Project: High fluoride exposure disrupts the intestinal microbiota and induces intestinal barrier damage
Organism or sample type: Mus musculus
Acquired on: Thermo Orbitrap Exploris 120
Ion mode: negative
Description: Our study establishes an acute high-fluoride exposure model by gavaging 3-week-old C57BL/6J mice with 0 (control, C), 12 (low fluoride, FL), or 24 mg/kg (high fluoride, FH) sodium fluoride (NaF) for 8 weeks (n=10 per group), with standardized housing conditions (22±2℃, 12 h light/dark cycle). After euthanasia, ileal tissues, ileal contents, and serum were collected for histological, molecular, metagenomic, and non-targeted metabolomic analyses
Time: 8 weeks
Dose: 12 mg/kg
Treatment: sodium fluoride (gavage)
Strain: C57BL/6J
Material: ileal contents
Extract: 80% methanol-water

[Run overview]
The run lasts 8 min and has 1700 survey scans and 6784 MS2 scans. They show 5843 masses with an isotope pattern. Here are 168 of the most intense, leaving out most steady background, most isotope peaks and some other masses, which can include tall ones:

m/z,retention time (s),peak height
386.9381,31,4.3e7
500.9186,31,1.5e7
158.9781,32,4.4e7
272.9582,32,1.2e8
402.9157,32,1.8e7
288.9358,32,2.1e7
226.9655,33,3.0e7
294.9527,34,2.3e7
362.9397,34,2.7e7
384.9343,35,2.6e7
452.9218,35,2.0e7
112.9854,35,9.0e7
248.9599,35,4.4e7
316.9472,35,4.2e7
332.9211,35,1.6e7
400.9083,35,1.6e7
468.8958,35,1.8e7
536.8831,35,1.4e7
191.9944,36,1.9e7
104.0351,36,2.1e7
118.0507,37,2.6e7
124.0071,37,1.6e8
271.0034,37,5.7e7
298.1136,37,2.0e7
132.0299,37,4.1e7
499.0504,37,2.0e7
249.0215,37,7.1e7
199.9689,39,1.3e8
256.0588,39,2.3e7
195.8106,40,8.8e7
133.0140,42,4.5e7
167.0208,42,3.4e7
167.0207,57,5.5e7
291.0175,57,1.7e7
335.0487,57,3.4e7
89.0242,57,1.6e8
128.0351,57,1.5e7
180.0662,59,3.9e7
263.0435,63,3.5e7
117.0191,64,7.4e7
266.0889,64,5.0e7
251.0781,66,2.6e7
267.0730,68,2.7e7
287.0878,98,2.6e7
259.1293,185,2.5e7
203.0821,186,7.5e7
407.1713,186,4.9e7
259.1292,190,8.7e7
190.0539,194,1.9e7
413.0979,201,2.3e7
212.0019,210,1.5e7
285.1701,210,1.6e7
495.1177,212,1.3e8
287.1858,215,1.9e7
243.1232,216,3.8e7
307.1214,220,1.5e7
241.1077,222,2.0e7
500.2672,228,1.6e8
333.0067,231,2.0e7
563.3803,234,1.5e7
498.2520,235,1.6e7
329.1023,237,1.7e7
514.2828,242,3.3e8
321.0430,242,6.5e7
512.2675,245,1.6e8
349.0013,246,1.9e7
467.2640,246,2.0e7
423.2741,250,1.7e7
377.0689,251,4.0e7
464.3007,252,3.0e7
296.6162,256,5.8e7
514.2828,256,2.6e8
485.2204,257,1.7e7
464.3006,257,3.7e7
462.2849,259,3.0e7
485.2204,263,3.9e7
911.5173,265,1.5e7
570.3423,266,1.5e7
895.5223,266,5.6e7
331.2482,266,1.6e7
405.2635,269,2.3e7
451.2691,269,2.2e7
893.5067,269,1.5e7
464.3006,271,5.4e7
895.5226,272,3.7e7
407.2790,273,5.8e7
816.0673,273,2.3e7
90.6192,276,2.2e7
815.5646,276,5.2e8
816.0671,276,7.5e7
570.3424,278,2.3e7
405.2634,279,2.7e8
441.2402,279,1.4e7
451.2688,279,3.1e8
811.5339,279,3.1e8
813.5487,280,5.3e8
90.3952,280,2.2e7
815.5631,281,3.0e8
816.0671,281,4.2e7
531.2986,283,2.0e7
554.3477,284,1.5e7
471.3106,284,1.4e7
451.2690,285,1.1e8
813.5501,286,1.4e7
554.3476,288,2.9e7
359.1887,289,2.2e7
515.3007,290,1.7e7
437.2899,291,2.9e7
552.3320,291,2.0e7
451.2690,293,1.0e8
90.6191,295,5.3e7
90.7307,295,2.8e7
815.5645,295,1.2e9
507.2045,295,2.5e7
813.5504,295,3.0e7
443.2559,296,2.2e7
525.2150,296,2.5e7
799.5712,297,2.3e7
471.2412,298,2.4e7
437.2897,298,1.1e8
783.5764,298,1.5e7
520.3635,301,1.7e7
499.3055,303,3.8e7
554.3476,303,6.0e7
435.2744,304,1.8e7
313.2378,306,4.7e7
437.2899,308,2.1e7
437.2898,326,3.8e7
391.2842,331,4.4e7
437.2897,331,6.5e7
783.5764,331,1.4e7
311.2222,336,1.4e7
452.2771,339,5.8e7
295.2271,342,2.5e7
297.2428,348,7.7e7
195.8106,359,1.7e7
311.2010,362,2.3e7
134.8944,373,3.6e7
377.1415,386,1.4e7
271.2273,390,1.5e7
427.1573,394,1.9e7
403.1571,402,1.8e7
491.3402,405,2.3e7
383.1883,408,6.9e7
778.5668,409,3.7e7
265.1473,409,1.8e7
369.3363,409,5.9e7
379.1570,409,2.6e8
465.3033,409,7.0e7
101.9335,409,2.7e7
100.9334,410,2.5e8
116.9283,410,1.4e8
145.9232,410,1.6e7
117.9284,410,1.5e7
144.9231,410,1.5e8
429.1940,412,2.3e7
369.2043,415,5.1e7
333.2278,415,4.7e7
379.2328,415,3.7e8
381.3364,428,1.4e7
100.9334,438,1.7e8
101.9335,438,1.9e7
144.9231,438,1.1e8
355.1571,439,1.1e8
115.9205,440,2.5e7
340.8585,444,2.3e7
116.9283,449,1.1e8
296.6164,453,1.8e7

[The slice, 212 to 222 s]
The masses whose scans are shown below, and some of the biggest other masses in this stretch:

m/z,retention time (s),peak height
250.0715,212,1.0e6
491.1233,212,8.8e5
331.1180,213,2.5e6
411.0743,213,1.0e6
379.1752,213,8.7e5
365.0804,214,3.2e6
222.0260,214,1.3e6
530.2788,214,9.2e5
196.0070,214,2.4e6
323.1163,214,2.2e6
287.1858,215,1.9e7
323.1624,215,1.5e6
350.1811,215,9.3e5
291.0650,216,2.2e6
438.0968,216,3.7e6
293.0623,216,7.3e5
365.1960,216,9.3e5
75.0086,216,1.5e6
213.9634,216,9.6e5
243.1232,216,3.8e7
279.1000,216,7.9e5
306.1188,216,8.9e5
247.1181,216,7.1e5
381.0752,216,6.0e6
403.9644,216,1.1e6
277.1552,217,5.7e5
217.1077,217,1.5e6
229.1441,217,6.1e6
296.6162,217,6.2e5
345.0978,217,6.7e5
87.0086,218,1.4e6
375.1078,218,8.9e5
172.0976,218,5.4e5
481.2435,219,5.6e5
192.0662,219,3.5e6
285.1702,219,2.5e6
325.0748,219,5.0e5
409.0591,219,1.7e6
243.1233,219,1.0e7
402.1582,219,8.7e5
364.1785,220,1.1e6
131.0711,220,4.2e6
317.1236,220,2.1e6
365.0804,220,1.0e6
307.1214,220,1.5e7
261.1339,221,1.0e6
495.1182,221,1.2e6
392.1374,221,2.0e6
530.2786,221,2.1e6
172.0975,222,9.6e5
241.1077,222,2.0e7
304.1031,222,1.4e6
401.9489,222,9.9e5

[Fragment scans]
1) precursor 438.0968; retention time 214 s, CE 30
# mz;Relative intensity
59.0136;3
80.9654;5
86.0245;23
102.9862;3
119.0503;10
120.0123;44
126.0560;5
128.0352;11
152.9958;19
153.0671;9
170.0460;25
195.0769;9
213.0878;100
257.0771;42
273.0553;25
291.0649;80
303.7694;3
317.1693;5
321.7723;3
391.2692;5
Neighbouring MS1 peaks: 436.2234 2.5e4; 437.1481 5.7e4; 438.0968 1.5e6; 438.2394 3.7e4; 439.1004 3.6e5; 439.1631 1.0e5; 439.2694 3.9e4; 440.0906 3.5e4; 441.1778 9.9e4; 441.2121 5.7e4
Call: Tentative formulas, best first: C18H20N3O8S- 0.88. Top candidate: [M-H]- of C18H21N3O8S. If C18H20N3O8S-: assigned product ions: 291.0649 C10H15N2O6S-, 273.0553 C10H13N2O5S-, 257.0771 C10H13N2O6-, 213.0878 C9H13N2O4-, 195.0769 C9H11N2O3-, 170.0460 C7H8NO4-, 153.0671 C7H9N2O2-, 128.0352 C5H6NO3-, 126.0560 C6H8NO2-, 120.0123 C3H6NO2S-, 119.0503 C8H7O-, 86.0245 C3H4NO2-, 80.9654 HO3S-. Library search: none.

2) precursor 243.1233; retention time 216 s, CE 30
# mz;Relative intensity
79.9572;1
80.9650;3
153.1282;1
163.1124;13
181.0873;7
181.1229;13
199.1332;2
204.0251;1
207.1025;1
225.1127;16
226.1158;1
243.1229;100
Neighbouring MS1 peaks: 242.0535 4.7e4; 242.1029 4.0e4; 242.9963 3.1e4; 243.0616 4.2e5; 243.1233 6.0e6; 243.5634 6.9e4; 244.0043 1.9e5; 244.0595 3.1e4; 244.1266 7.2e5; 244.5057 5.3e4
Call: The ion is C12H19O5-. (p = 1.00).
Peaks: 243.1229 C12H19O5- precursor; 225.1127 C12H17O4- (loss of H2O); 199.1332 C11H19O3- (loss of CO2); 181.1229 C11H17O2- (loss of CH2O3); 181.0873 C10H13O3- (loss of C2H6O2); 163.1124 C11H15O- (loss of CH4O4); 153.1282 C10H17O- (loss of C2H2O4)

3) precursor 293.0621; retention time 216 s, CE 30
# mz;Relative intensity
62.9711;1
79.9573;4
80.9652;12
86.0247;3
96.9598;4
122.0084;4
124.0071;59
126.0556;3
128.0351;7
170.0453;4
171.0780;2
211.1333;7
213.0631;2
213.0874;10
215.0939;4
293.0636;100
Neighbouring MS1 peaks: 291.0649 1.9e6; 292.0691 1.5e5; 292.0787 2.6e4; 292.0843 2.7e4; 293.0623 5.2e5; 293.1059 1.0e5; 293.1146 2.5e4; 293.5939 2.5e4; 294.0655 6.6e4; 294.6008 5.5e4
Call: C10H15N2O6S-; most likely C10H16N2O6S as [M-H]-. No structure assigned. (p = 0.93) Likely class: Carboxylic acids and derivatives. The selected precursor is its M+2 isotope peak.

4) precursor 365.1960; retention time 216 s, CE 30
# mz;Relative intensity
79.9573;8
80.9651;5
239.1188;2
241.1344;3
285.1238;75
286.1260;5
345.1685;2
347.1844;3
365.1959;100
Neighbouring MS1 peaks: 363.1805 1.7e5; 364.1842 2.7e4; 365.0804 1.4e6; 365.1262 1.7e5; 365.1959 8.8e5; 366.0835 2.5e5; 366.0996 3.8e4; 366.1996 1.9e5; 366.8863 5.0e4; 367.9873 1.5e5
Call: Tentative composition C20H29O6-. The spectrum may be mixed.

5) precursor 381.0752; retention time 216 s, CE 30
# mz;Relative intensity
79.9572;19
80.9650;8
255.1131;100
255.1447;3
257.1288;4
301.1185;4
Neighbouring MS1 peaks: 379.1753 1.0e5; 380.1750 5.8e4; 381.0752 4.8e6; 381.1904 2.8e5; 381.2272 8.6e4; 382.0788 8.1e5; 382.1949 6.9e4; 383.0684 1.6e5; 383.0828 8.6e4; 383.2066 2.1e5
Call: Tentative formulas, best first: C16H17N2O7S- 0.89. Top candidate: [M-H]- of C16H18N2O7S. If C16H17N2O7S-: fragments: 257.1288 C15H17N2O2-, 255.1131 C15H15N2O2-, 80.9650 HO3S-. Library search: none.

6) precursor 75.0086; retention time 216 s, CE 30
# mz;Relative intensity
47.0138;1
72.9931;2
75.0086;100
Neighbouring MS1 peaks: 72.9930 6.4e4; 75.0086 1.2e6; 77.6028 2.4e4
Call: The ion is C2H3O3-. May be an in-source fragment.

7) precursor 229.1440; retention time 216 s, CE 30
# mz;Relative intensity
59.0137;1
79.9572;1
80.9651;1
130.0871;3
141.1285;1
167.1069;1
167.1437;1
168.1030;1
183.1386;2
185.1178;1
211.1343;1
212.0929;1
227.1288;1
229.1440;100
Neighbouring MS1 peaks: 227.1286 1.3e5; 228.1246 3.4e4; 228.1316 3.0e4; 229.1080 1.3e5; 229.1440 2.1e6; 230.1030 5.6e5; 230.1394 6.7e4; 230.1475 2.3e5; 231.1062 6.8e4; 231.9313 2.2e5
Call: The ion is C12H21O4-.

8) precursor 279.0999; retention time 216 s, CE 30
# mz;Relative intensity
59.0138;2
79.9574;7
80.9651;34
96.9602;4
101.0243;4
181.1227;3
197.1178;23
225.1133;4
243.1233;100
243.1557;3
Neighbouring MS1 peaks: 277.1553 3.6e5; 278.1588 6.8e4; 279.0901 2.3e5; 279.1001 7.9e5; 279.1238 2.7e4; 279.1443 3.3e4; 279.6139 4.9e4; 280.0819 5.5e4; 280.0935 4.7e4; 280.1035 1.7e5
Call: Comes out with scan 2, and together they fit one molecule, C12H20O5, as [M-H]- there and [M+Cl]- here. So this ion is probably C12H20ClO5-.
Peaks: 243.1233 C12H19O5- (loss of HCl); 197.1178 C11H17O3- (loss of CH3ClO2); 101.0243 C4H5O3- (loss of C8H15ClO2)

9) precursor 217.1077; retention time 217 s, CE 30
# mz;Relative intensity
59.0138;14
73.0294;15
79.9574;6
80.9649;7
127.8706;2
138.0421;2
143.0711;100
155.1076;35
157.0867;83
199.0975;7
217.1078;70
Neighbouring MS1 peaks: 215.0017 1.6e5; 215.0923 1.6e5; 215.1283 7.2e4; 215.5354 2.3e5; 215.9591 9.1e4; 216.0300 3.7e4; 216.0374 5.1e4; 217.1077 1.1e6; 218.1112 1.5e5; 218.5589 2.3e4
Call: The ion is C10H17O5-. (p = 1.00).
Peaks: 217.1078 C10H17O5- precursor; 199.0975 C10H15O4- (loss of H2O); 157.0867 C8H13O3- (loss of C2H4O2); 155.1076 C9H15O2- (loss of CH2O3); 143.0711 C7H11O3- (loss of C3H6O2); 73.0294 C3H5O2- (loss of C7H12O3); 59.0138 C2H3O2- (loss of C8H14O3)

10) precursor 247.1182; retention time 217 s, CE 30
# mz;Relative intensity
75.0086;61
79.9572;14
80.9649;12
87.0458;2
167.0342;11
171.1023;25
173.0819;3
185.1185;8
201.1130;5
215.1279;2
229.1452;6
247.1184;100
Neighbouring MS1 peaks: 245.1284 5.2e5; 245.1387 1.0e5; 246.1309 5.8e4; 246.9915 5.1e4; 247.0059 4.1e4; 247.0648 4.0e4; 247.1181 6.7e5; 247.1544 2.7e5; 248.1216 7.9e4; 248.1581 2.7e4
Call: The ion is C11H19O6-. (p = 1.00). Likely class: Hydroxy acids and derivatives.
Peaks: 247.1184 C11H19O6- precursor; 201.1130 C10H17O4- (loss of CH2O2); 185.1185 C10H17O3- (loss of CH2O3); 173.0819 C8H13O4- (loss of C3H6O2); 171.1023 C9H15O3- (loss of C2H4O3); 167.0342 C8H7O4-; 75.0086 C2H3O3- (loss of C9H16O3)

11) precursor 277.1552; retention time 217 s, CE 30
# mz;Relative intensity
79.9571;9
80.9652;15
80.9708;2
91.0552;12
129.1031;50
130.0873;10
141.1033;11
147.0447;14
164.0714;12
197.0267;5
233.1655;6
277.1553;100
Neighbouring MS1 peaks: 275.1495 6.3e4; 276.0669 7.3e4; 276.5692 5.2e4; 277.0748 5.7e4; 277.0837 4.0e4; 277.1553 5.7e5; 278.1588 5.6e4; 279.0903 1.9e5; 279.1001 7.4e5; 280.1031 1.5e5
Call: The ion is C15H21N2O3-. (p = 1.00). Likely class: Carboxylic acids and derivatives.
Peaks: 277.1553 C15H21N2O3- precursor; 233.1655 C14H21N2O- (loss of CO2); 164.0714 C9H10NO2- (loss of C6H11NO); 147.0447 C9H7O2- (loss of C6H14N2O); 141.1033 C7H13N2O- (loss of C8H8O2); 130.0873 C6H12NO2- (loss of C9H9NO); 129.1031 C6H13N2O- (loss of C9H8O2); 91.0552 C7H7- (loss of C8H14N2O3)

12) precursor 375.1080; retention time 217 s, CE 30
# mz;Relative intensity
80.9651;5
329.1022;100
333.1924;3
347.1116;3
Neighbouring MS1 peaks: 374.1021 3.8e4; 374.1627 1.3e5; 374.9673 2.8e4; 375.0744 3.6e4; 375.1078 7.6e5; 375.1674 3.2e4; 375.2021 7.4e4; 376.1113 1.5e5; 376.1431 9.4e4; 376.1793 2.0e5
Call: The ion is C19H19O8-. (p = 0.96).
Peaks: 329.1022 C18H17O6- (loss of CH2O2)

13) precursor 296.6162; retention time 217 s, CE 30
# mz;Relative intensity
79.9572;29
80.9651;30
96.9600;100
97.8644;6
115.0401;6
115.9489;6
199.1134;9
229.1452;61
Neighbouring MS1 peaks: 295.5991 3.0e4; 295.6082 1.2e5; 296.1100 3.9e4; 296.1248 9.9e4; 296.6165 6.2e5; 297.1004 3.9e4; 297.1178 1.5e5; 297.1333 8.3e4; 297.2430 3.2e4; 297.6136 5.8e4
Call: Likely inorganic or metal-containing ion. (p = 0.80)

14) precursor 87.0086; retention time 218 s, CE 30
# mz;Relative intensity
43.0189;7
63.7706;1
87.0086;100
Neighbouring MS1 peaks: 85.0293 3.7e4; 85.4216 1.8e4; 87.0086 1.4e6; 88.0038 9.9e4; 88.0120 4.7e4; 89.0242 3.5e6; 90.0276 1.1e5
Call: The ion is C3H3O3-. A better scan would help confirm this. (p = 0.98).
Peaks: 87.0086 C3H3O3- precursor; 43.0189 C2H3O- (loss of CO2)

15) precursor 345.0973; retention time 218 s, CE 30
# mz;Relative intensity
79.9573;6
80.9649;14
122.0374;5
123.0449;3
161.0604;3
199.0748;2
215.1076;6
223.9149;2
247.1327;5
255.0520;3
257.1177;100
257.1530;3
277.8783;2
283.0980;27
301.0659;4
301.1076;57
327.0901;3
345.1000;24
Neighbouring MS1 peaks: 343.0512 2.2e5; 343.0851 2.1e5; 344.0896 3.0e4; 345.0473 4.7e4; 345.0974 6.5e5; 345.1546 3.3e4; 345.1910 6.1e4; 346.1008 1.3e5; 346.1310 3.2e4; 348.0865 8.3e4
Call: C18H17O7-; most likely C18H18O7 as [M-H]-. No structure assigned. (p = 0.85).
Peaks: 345.1000 C18H17O7- precursor; 301.1076 C17H17O5- (loss of CO2); 283.0980 C17H15O4- (loss of CH2O3); 257.1177 C16H17O3- (loss of C2O4); 215.1076 C14H15O2- (loss of C4H2O5)

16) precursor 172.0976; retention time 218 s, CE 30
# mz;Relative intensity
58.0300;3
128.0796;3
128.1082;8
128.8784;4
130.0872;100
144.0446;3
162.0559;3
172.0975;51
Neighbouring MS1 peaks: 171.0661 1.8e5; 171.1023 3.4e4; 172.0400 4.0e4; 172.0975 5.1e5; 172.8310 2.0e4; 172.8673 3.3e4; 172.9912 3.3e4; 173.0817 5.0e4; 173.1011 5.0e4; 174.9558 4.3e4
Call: [M-H]- of C8H15NO3; a weak lead is N-acetyl-l-leucine, CC(=O)NC(CC(C)C)C(=O)O or something close to it. (p = 0.52).
Peaks: 172.0975 C8H14NO3- precursor; 130.0872 C6H12NO2- (loss of C2H2O); 128.1082 C7H14NO- (loss of CO2)

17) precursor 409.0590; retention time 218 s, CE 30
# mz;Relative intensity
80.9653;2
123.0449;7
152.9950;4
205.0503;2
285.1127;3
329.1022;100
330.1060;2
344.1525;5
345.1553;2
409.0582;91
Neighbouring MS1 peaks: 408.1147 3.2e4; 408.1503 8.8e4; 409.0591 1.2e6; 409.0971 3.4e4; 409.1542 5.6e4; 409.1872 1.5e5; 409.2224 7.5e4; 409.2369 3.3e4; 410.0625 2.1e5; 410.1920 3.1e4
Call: C18H17O9S-; most likely C18H18O9S as [M-H]-. No structure assigned. (p = 0.98).
Peaks: 409.0582 C18H17O9S- precursor; 329.1022 C18H17O6- (loss of SO3); 123.0449 C7H7O2-

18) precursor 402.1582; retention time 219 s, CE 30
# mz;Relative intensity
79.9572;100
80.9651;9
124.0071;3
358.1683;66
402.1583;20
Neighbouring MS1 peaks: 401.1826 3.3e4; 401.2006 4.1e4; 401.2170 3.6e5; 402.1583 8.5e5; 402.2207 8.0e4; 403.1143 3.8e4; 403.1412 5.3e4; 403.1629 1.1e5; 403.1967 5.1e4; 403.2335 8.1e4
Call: C18H28NO7S- fits the precursor's mass; [M-H]- of C18H29NO7S. Structure not assigned.
Peaks: 402.1583 C18H28NO7S- precursor; 358.1683 C17H28NO5S- (loss of CO2); 80.9651 HO3S-

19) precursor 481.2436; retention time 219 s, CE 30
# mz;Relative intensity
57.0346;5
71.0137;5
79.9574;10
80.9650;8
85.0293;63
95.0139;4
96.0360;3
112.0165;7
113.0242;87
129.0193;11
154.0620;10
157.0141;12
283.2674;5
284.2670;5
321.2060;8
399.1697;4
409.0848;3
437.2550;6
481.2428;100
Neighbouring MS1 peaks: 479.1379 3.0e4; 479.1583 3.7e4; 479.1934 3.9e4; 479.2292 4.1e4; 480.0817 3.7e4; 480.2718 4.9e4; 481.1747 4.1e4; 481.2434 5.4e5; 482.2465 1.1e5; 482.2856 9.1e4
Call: C25H37O9-; most likely C25H38O9 as [M-H]-. No structure assigned. (p = 0.87).
Possible structures for C25H38O9 [M-H]- (probability): 11-beta-hydroxyandrosterone-3-glucuronide, CC12CC(O)C3C(CCC4CC(OC5OC(C(=O)O)C(O)C(O)C5O)CCC43C)C1CCC2=O 13%; other 87%
Peaks: 481.2428 C25H37O9- precursor; 321.2060 C19H29O4- (loss of C6H8O5); 157.0141 C6H5O5-; 129.0193 C5H5O4-; 113.0242 C5H5O3-; 95.0139 C5H3O2-; 85.0293 C4H5O2-; 71.0137 C3H3O2-; 57.0346 C3H5O-

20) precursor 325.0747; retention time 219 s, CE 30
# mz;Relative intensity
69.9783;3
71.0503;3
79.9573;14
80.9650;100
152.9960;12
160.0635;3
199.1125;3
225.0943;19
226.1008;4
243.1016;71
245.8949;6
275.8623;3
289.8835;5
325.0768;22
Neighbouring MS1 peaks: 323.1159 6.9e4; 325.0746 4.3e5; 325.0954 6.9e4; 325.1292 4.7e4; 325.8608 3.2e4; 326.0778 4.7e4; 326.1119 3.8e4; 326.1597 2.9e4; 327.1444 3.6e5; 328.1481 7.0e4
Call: Tentative formulas, best first: C15H17O6S- 0.52. Top candidate: [M-H]- of C15H18O6S. If C15H17O6S-: assigned product ions: 243.1016 C15H15O3-, 225.0943 C12H17O2S-, 80.9650 HO3S-. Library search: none.

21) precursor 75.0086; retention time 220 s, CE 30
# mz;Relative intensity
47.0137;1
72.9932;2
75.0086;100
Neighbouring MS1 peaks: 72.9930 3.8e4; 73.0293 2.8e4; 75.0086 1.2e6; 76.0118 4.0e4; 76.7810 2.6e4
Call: The ion is C2H3O3-. May be an in-source fragment.

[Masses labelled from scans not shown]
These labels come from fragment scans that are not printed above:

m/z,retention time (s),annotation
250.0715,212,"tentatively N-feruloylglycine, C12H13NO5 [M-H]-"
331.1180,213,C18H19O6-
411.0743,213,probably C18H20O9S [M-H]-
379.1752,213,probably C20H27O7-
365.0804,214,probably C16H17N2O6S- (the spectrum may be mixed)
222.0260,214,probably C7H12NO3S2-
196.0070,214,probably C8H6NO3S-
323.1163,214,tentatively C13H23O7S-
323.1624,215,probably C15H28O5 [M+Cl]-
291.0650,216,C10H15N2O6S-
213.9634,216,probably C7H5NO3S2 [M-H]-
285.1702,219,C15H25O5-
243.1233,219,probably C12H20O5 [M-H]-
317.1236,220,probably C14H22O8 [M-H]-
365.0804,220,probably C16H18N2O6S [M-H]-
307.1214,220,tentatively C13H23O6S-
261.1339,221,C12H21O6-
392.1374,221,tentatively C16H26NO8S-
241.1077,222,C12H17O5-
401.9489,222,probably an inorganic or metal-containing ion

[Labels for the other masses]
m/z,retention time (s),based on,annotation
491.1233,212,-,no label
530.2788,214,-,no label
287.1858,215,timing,probably [M-H]- of the molecule that gives 323.1624 (C15H28O5)
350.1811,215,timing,probably [M+NO3]- of the molecule that gives 323.1624 (C15H28O5)
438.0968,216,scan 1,no label
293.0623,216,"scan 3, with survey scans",probably an isotope peak of 291.0650
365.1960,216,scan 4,tentatively C20H29O6- (the spectrum may be mixed)
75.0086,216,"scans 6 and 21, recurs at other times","probably C2H3O3- (perhaps background, or a peak's tail)"
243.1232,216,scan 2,"C12H19O5-, which with 279.1000 and 306.1188 fits [M-H]- of C12H20O5"
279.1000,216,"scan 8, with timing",probably [M+Cl]- of the molecule that gives 243.1232 (C12H20O5)
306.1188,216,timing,probably [M+NO3]- of the molecule that gives 243.1232 (C12H20O5)
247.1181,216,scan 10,C11H19O6-
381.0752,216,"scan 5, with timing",probably [M+Cl]- of the molecule that gives 345.0978 (C18H18O7)
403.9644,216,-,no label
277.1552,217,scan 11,C15H21N2O3-
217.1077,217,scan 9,C10H17O5-
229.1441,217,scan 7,probably C12H21O4-
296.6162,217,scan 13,probably an inorganic or metal-containing ion
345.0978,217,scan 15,probably C18H18O7 [M-H]-
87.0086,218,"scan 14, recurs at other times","probably C3H3O3- (perhaps background, or a peak's tail)"
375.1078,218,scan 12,C19H19O8-
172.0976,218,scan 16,"tentatively N-acetyl-l-leucine or an isomer, C8H15NO3 [M-H]-"
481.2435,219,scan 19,probably C25H38O9 [M-H]-
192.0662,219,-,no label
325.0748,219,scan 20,no label
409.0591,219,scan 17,probably C18H18O9S [M-H]-
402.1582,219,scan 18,probably C18H29NO7S [M-H]-
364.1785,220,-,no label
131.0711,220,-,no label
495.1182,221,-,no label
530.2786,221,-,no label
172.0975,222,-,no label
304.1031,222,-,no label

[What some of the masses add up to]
- At 215 s, 3 masses probably come from one molecule, C15H28O5: 323.1624 [M+Cl]-, 287.1858 [M-H]- and 350.1811 [M+NO3]-.
- At 216 s, 3 masses probably come from one molecule, C12H20O5: 243.1232 [M-H]-, 279.1000 [M+Cl]- and 306.1188 [M+NO3]-.
- At 217 s, 2 masses probably come from one molecule, C18H18O7: 345.0978 [M-H]- and 381.0752 [M+Cl]-.